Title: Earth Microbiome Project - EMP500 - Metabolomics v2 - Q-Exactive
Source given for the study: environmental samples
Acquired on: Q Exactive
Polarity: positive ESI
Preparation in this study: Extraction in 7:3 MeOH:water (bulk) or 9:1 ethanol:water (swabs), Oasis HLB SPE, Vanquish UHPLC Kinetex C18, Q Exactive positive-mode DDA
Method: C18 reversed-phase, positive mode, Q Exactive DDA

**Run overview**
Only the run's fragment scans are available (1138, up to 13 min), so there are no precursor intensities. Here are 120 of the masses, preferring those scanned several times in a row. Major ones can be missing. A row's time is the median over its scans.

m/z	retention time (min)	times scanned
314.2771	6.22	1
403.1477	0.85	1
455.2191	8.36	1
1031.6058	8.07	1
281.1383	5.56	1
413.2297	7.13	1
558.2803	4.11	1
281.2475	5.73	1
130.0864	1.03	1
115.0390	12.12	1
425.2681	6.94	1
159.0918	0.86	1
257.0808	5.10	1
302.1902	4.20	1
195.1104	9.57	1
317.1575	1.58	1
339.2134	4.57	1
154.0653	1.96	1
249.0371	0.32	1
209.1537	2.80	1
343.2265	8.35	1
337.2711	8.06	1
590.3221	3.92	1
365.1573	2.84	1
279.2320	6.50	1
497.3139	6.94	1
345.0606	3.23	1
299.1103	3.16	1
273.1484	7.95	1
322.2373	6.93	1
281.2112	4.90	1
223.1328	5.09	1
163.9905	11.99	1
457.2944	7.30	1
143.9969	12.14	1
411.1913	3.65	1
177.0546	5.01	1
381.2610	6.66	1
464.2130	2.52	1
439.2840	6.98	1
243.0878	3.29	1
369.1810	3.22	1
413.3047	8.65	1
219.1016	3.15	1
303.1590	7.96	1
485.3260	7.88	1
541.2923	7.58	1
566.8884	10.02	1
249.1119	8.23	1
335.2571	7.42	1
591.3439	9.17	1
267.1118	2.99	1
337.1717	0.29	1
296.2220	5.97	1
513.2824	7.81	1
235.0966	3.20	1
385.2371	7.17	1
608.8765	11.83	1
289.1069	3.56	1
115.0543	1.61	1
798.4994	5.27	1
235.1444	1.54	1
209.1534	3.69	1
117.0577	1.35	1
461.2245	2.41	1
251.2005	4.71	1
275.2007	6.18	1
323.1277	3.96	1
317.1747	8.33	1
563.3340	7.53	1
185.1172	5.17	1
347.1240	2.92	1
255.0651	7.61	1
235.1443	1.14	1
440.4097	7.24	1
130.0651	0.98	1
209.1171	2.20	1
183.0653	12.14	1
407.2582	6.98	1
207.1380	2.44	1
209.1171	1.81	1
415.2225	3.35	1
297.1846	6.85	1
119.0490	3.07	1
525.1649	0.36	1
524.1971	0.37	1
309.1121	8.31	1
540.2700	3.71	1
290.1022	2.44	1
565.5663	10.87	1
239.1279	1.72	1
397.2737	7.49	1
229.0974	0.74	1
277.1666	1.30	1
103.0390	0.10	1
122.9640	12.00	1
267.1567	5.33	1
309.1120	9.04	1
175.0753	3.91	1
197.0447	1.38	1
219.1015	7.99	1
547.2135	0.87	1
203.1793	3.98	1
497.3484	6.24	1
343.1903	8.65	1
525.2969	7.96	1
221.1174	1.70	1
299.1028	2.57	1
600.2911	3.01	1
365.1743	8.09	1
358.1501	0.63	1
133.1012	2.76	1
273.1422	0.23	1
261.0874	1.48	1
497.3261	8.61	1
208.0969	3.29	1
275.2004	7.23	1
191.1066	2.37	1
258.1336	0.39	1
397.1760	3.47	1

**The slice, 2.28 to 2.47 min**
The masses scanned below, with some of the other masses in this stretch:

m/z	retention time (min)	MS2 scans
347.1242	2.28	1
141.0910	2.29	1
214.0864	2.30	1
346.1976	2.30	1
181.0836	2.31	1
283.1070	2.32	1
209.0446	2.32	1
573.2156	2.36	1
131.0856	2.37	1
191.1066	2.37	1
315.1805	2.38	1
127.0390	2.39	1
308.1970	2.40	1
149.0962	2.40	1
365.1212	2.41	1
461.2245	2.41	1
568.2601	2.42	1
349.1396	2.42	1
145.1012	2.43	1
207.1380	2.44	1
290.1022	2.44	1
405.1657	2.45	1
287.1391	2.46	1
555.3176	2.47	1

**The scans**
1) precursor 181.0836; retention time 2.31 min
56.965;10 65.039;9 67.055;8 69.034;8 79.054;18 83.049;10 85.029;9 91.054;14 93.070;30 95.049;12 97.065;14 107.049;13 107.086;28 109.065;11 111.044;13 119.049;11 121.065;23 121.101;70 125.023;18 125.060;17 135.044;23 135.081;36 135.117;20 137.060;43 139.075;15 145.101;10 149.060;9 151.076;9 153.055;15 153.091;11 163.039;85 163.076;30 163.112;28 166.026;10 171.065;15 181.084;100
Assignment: Ion formula probably C10H13O3+. (p = 0.89).
Peak assignments:
- m/z 65.039 C5H5+
- m/z 67.055 C5H7+
- m/z 69.034 C4H5O+
- m/z 79.054 C6H7+
- m/z 83.049 C5H7O+ (C5H6O2 lost)
- m/z 85.029 C4H5O2+ (C6H8O lost)
- m/z 91.054 C7H7+ (C3H6O3 lost)
- m/z 93.070 C7H9+ (C3H4O3 lost)
- m/z 95.049 C6H7O+ (C4H6O2 lost)
- m/z 97.065 C6H9O+ (C4H4O2 lost)
- m/z 107.049 C7H7O+ (C3H6O2 lost)
- m/z 107.086 C8H11+ (C2H2O3 lost)
- m/z 109.065 C7H9O+ (C3H4O2 lost)
- m/z 111.044 C6H7O2+ (C4H6O lost)
- m/z 119.049 C8H7O+ (C2H6O2 lost)
- m/z 121.065 C8H9O+ (C2H4O2 lost)
- m/z 125.023 C6H5O3+ (C4H8 lost)
- m/z 125.060 C7H9O2+ (C3H4O lost)
- m/z 135.044 C8H7O2+ (C2H6O lost)
- m/z 135.081 C9H11O+ (CH2O2 lost)
- m/z 137.060 C8H9O2+ (C2H4O lost)
- m/z 139.075 C8H11O2+ (C2H2O lost)
- m/z 149.060 C9H9O2+ (CH4O lost)
- m/z 151.076 C9H11O2+ (CH2O lost)
- m/z 153.055 C8H9O3+ (C2H4 lost)
- m/z 153.091 C9H13O2+ (CO lost)
- m/z 163.076 C10H11O2+ (H2O lost)
- m/z 181.084 C10H13O3+ precursor

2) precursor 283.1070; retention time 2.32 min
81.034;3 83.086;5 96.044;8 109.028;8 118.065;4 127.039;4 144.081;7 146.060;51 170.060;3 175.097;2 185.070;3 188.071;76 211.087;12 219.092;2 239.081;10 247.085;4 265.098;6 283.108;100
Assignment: The ion is C16H15N2O3+. (p = 0.94).
Peak assignments:
- m/z 96.044 C5H6NO+
- m/z 109.028 C6H5O2+
- m/z 118.065 C8H8N+
- m/z 127.039 C6H7O3+
- m/z 144.081 C10H10N+
- m/z 146.060 C9H8NO+
- m/z 170.060 C11H8NO+
- m/z 185.070 C11H9N2O+ (C5H6O2 lost)
- m/z 188.071 C11H10NO2+ (C5H5NO lost)
- m/z 211.087 C13H11N2O+ (C3H4O2 lost)
- m/z 239.081 C14H11N2O2+ (C2H4O lost)
- m/z 265.098 C16H13N2O2+ (H2O lost)
- m/z 283.108 C16H15N2O3+ precursor
Candidates for C16H15N2O3 [M]+, with the chance of each:
- O=C(O)C(Cc1c[nH]c2ccccc12)[n+]1cccc(O)c1 (in silico), p=0.23
- not listed, p=0.77

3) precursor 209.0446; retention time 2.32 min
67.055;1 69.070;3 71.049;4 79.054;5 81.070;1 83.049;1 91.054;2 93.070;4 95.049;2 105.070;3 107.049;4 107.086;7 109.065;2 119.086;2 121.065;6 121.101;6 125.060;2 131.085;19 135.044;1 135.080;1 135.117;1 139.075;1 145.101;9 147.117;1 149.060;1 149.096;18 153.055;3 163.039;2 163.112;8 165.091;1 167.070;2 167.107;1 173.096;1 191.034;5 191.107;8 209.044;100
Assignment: Ion formula probably C10H9O5+.

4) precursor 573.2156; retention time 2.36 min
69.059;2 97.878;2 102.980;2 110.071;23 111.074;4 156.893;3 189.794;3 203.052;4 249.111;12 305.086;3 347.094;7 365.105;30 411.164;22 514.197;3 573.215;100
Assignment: Ion C24H38NaO14+, likely [M+Na]+ of C24H38O14; structure open. (p = 0.96).
Peak assignments:
- m/z 203.052 C6H12NaO6+
- m/z 347.094 C12H20NaO10+
- m/z 365.105 C12H22NaO11+
- m/z 411.164 C20H27O9+
- m/z 573.215 C24H38NaO14+ precursor

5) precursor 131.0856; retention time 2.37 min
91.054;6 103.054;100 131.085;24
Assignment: The ion is C10H11+. (p = 1.00).
Peak assignments:
- m/z 91.054 C7H7+ (C3H4 lost)
- m/z 103.054 C8H7+ (C2H4 lost)
- m/z 131.085 C10H11+ precursor

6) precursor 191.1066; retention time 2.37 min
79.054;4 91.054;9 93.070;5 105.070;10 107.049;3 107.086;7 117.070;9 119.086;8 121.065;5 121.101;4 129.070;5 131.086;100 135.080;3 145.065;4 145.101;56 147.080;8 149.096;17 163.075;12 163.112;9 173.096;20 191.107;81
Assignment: The ion is C12H15O2+. (p = 1.00).
Peak assignments:
- m/z 79.054 C6H7+
- m/z 91.054 C7H7+
- m/z 93.070 C7H9+ (C5H6O2 lost)
- m/z 105.070 C8H9+ (C4H6O2 lost)
- m/z 107.086 C8H11+ (C4H4O2 lost)
- m/z 117.070 C9H9+ (C3H6O2 lost)
- m/z 119.086 C9H11+ (C3H4O2 lost)
- m/z 121.065 C8H9O+ (C4H6O lost)
- m/z 121.101 C9H13+ (C3H2O2 lost)
- m/z 129.070 C10H9+ (C2H6O2 lost)
- m/z 131.086 C10H11+ (C2H4O2 lost)
- m/z 145.101 C11H13+ (CH2O2 lost)
- m/z 147.080 C10H11O+ (C2H4O lost)
- m/z 149.096 C10H13O+ (C2H2O lost)
- m/z 163.075 C10H11O2+ (C2H4 lost)
- m/z 163.112 C11H15O+ (CO lost)
- m/z 173.096 C12H13O+ (H2O lost)
- m/z 191.107 C12H15O2+ precursor

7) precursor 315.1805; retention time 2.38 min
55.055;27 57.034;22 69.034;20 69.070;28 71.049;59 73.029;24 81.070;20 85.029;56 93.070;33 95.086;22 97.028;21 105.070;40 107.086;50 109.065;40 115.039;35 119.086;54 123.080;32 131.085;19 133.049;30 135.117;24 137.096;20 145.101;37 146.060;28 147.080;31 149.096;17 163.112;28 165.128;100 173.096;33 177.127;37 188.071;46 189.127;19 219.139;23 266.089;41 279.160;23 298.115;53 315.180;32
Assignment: The ion is C16H27O6+. (p = 0.99).
Peak assignments:
- m/z 55.055 C4H7+
- m/z 57.034 C3H5O+
- m/z 69.034 C4H5O+
- m/z 69.070 C5H9+
- m/z 71.049 C4H7O+
- m/z 73.029 C3H5O2+
- m/z 81.070 C6H9+
- m/z 85.029 C4H5O2+
- m/z 93.070 C7H9+
- m/z 95.086 C7H11+
- m/z 97.028 C5H5O2+
- m/z 105.070 C8H9+
- m/z 107.086 C8H11+
- m/z 109.065 C7H9O+
- m/z 115.039 C5H7O3+
- m/z 119.086 C9H11+
- m/z 123.080 C8H11O+
- m/z 131.085 C10H11+
- m/z 133.049 C5H9O4+
- m/z 135.117 C10H15+
- m/z 137.096 C9H13O+
- m/z 145.101 C11H13+
- m/z 147.080 C10H11O+
- m/z 149.096 C10H13O+
- m/z 163.112 C11H15O+
- m/z 165.128 C11H17O+
- m/z 173.096 C12H13O+
- m/z 177.127 C12H17O+
- m/z 189.127 C13H17O+
- m/z 219.139 C14H19O2+
- m/z 279.160 C16H23O4+ (2 H2O lost)
- m/z 315.180 C16H27O6+ precursor

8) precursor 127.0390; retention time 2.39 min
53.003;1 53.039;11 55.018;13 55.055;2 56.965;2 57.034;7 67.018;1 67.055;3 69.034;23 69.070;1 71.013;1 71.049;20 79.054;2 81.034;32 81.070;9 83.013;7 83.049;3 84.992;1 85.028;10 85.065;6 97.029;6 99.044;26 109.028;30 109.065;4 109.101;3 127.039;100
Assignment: Level 3: related to the [M+H-H2O]+ ion of 3,4-dihydroxyphenylglycol, OCC(O)c1ccc(O)c(O)c1, with -C2H2 (-26.0157 Da). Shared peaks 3, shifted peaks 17. Ion formula C6H7O3+. Treat the relationship as a lead only.
Peak assignments:
- m/z 53.039 C4H5+ (C2H2O3 lost)
- m/z 55.055 C4H7+ (C2O3 lost)
- m/z 57.034 C3H5O+ (C3H2O2 lost)
- m/z 67.018 C4H3O+ (C2H4O2 lost)
- m/z 69.034 C4H5O+ (C2H2O2 lost)
- m/z 71.049 C4H7O+ (C2O2 lost)
- m/z 81.034 C5H5O+ (CH2O2 lost)
- m/z 83.013 C4H3O2+ (C2H4O lost)
- m/z 83.049 C5H7O+ (CO2 lost)
- m/z 85.028 C4H5O2+ (C2H2O lost)
- m/z 97.029 C5H5O2+ (CH2O lost)
- m/z 99.044 C5H7O2+ (CO lost)
- m/z 109.028 C6H5O2+ (H2O lost)
- m/z 127.039 C6H7O3+ precursor

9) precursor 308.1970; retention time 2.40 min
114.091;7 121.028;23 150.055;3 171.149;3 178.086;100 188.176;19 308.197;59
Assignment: Ion C16H26N3O3+, likely [M+H]+ of C16H25N3O3; structure open. (p = 0.99). Likely class: Benzene and substituted derivatives.
Peak assignments:
- m/z 114.091 C6H12NO+
- m/z 121.028 C7H5O2+
- m/z 178.086 C10H12NO2+
- m/z 188.176 C9H22N3O+
- m/z 308.197 C16H26N3O3+ precursor
Candidates for C16H25N3O3 [M+H]+, with the chance of each:
- CC(=O)NCCCCNCCCNC(=O)c1ccc(O)cc1 (in silico), p=0.08
- CC(=O)NCCCCNCCCNC(=O)c1ccccc1O (in silico), p=0.08
- not listed, p=0.84

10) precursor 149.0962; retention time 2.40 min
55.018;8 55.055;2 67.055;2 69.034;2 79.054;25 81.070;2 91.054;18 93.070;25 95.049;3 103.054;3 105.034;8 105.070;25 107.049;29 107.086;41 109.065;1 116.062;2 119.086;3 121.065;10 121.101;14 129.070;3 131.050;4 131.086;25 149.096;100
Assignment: The ion is C10H13O+. (p = 1.00).
Peak assignments:
- m/z 55.018 C3H3O+ (C7H10 lost)
- m/z 55.055 C4H7+ (C6H6O lost)
- m/z 67.055 C5H7+ (C5H6O lost)
- m/z 69.034 C4H5O+ (C6H8 lost)
- m/z 79.054 C6H7+ (C4H6O lost)
- m/z 91.054 C7H7+ (C3H6O lost)
- m/z 93.070 C7H9+ (C3H4O lost)
- m/z 95.049 C6H7O+ (C4H6 lost)
- m/z 103.054 C8H7+ (C2H6O lost)
- m/z 105.034 C7H5O+ (C3H8 lost)
- m/z 105.070 C8H9+ (C2H4O lost)
- m/z 107.049 C7H7O+ (C3H6 lost)
- m/z 107.086 C8H11+ (C2H2O lost)
- m/z 119.086 C9H11+ (CH2O lost)
- m/z 121.065 C8H9O+ (C2H4 lost)
- m/z 121.101 C9H13+ (CO lost)
- m/z 131.086 C10H11+ (H2O lost)
- m/z 149.096 C10H13O+ precursor

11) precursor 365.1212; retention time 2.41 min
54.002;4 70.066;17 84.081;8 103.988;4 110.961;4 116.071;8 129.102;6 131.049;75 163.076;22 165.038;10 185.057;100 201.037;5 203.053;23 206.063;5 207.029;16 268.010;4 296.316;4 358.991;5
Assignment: Precursor loses C6H12O6 to 185.057. Small ions: 129.102 C6H13N2O+, 116.071 C5H10NO2+, 84.081 C5H10N+, 70.066 C4H8N+. Commonly read as 70.066 (proline immonium), though other structures fit. Formula: undetermined. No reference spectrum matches.

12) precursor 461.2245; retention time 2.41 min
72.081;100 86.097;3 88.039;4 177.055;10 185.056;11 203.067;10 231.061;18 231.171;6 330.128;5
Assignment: Ion C19H33N4O9+, likely [M+H]+ of C19H32N4O9; structure open. (p = 0.94). Likely class: Polypeptides.
Peak assignments:
- m/z 72.081 C4H10N+
- m/z 88.039 C3H6NO2+
- m/z 177.055 C10H9O3+
- m/z 185.056 C7H9N2O4+
- m/z 231.061 C8H11N2O6+
- m/z 231.171 C11H23N2O3+

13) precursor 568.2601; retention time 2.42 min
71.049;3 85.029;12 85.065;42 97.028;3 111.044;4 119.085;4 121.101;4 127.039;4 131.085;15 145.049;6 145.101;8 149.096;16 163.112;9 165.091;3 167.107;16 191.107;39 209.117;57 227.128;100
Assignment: Elutes with scan 4, and the two masses fit one molecule, C24H38O14, as [M+Na]+ there and [M+NH4]+ here. So this ion is probably C24H42NO14+.
Peak assignments:
- m/z 85.029 C4H5O2+
- m/z 85.065 C5H9O+
- m/z 111.044 C6H7O2+
- m/z 119.085 C9H11+
- m/z 127.039 C6H7O3+
- m/z 131.085 C10H11+
- m/z 145.049 C6H9O4+
- m/z 145.101 C11H13+
- m/z 149.096 C10H13O+
- m/z 163.112 C11H15O+
- m/z 167.107 C10H15O2+
- m/z 191.107 C12H15O2+
- m/z 209.117 C12H17O3+
- m/z 227.128 C12H19O4+
Candidates for C24H38O14 [M+NH4]+, with the chance of each:
- O=C(O)CC1CCC(=O)C1CC=CCCOC1OC(COC2OC(CO)C(O)C(O)C2O)C(O)C(O)C1O (in silico), p=0.06
- O=C(O)CC1CCC(=O)C1CC=CCCOC1OC(CO)C(O)C(O)C1OC1OC(CO)C(O)C(O)C1O (in silico), p=0.04
- CC=CC(CC1C(=O)CCC1CC(=O)O)OC1OC(CO)C(OC2OC(CO)C(O)C(O)C2O)C(O)C1O, p=0.03
- not listed, p=0.87

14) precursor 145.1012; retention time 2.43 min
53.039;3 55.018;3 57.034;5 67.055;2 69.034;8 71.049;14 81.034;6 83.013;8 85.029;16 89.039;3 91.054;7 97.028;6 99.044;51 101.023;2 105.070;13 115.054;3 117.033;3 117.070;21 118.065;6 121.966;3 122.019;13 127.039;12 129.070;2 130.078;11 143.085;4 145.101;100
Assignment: Ion formula probably C11H13+.

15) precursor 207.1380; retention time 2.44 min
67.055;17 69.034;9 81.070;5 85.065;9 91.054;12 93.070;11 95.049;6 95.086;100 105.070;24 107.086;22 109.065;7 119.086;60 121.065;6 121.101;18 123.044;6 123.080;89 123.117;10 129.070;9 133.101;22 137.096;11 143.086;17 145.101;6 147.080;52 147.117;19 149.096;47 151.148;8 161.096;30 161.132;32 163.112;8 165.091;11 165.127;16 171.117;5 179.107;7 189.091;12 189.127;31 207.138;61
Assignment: The ion is C13H19O2+. (p = 1.00).
Peak assignments:
- m/z 67.055 C5H7+
- m/z 69.034 C4H5O+
- m/z 81.070 C6H9+
- m/z 85.065 C5H9O+
- m/z 91.054 C7H7+
- m/z 93.070 C7H9+
- m/z 95.049 C6H7O+
- m/z 95.086 C7H11+
- m/z 105.070 C8H9+
- m/z 107.086 C8H11+
- m/z 109.065 C7H9O+ (C6H10O lost)
- m/z 119.086 C9H11+ (C4H8O2 lost)
- m/z 121.065 C8H9O+ (C5H10O lost)
- m/z 121.101 C9H13+ (C4H6O2 lost)
- m/z 123.044 C7H7O2+ (C6H12 lost)
- m/z 123.080 C8H11O+ (C5H8O lost)
- m/z 123.117 C9H15+ (C4H4O2 lost)
- m/z 129.070 C10H9+
- m/z 133.101 C10H13+ (C3H6O2 lost)
- m/z 137.096 C9H13O+ (C4H6O lost)
- m/z 143.086 C11H11+
- m/z 145.101 C11H13+ (C2H6O2 lost)
- m/z 147.080 C10H11O+ (C3H8O lost)
- m/z 147.117 C11H15+ (C2H4O2 lost)
- m/z 149.096 C10H13O+ (C3H6O lost)
- m/z 151.148 C11H19+ (C2O2 lost)
- m/z 161.096 C11H13O+ (C2H6O lost)
- m/z 161.132 C12H17+ (CH2O2 lost)
- m/z 163.112 C11H15O+ (C2H4O lost)
- m/z 165.091 C10H13O2+ (C3H6 lost)
- m/z 165.127 C11H17O+ (C2H2O lost)
- m/z 171.117 C13H15+ (2 H2O lost)
- m/z 179.107 C11H15O2+ (C2H4 lost)
- m/z 189.127 C13H17O+ (H2O lost)
- m/z 207.138 C13H19O2+ precursor
Candidates for C13H18O2 [M+H]+, with the chance of each:
- 4-Oxo-b-ionone, CC(=O)C=CC1=C(C)C(=O)CCC1(C)C, p=0.08
- 3,5,5-trimethyl-4-[(E)-3-oxobut-1-enyl]cyclohex-2-en-1-one, CC(=O)C=CC1C(C)=CC(=O)CC1(C)C, p=0.05
- not listed, p=0.87

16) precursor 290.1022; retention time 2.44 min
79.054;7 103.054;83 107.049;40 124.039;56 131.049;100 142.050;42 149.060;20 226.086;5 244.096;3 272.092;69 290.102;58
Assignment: Ion C15H16NO5+, likely [M+H]+ of C15H15NO5; structure open. (p = 0.96). Likely class: Phenylpropanoic acids.
Peak assignments:
- m/z 79.054 C6H7+
- m/z 103.054 C8H7+
- m/z 107.049 C7H7O+
- m/z 124.039 C6H6NO2+
- m/z 131.049 C9H7O+
- m/z 142.050 C6H8NO3+
- m/z 149.060 C9H9O2+
- m/z 226.086 C14H12NO2+ (CH2O2 + H2O lost)
- m/z 272.092 C15H14NO4+ (H2O lost)
- m/z 290.102 C15H16NO5+ precursor
Candidates for C15H15NO5 [M+H]+, with the chance of each:
- O=C(O)C(Cc1ccccc1)n1cc(O)c(=O)cc1CO (in silico), p=0.13
- not listed, p=0.87

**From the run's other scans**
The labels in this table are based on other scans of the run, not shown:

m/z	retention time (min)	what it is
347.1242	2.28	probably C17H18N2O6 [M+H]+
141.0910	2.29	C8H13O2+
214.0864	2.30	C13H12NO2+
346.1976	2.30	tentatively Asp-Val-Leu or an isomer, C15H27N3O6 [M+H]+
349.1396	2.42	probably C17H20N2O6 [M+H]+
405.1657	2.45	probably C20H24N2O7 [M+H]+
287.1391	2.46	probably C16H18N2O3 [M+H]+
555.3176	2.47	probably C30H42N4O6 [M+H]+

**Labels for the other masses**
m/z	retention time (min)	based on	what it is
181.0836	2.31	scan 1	tentatively C10H13O3+
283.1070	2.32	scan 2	C16H15N2O3+
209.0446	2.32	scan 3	tentatively C10H9O5+
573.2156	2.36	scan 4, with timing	probably [M+Na]+ of the molecule that gives 568.2601 (C24H38O14)
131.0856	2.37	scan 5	C10H11+
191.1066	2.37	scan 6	C12H15O2+
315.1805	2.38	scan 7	C16H27O6+
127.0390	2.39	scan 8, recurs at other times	C6H7O3+ (perhaps background, or a peak's tail)
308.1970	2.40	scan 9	probably C16H25N3O3 [M+H]+
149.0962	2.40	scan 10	C10H13O+
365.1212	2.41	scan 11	no label
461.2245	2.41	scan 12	probably C19H32N4O9 [M+H]+
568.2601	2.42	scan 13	probably C24H38O14 [M+NH4]+
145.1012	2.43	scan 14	tentatively C11H13+
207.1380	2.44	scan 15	C13H19O2+
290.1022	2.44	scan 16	probably C15H15NO5 [M+H]+

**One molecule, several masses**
- At 2.42 min, 2 masses probably come from one molecule, C24H38O14: 568.2601 [M+NH4]+ and 573.2156 [M+Na]+.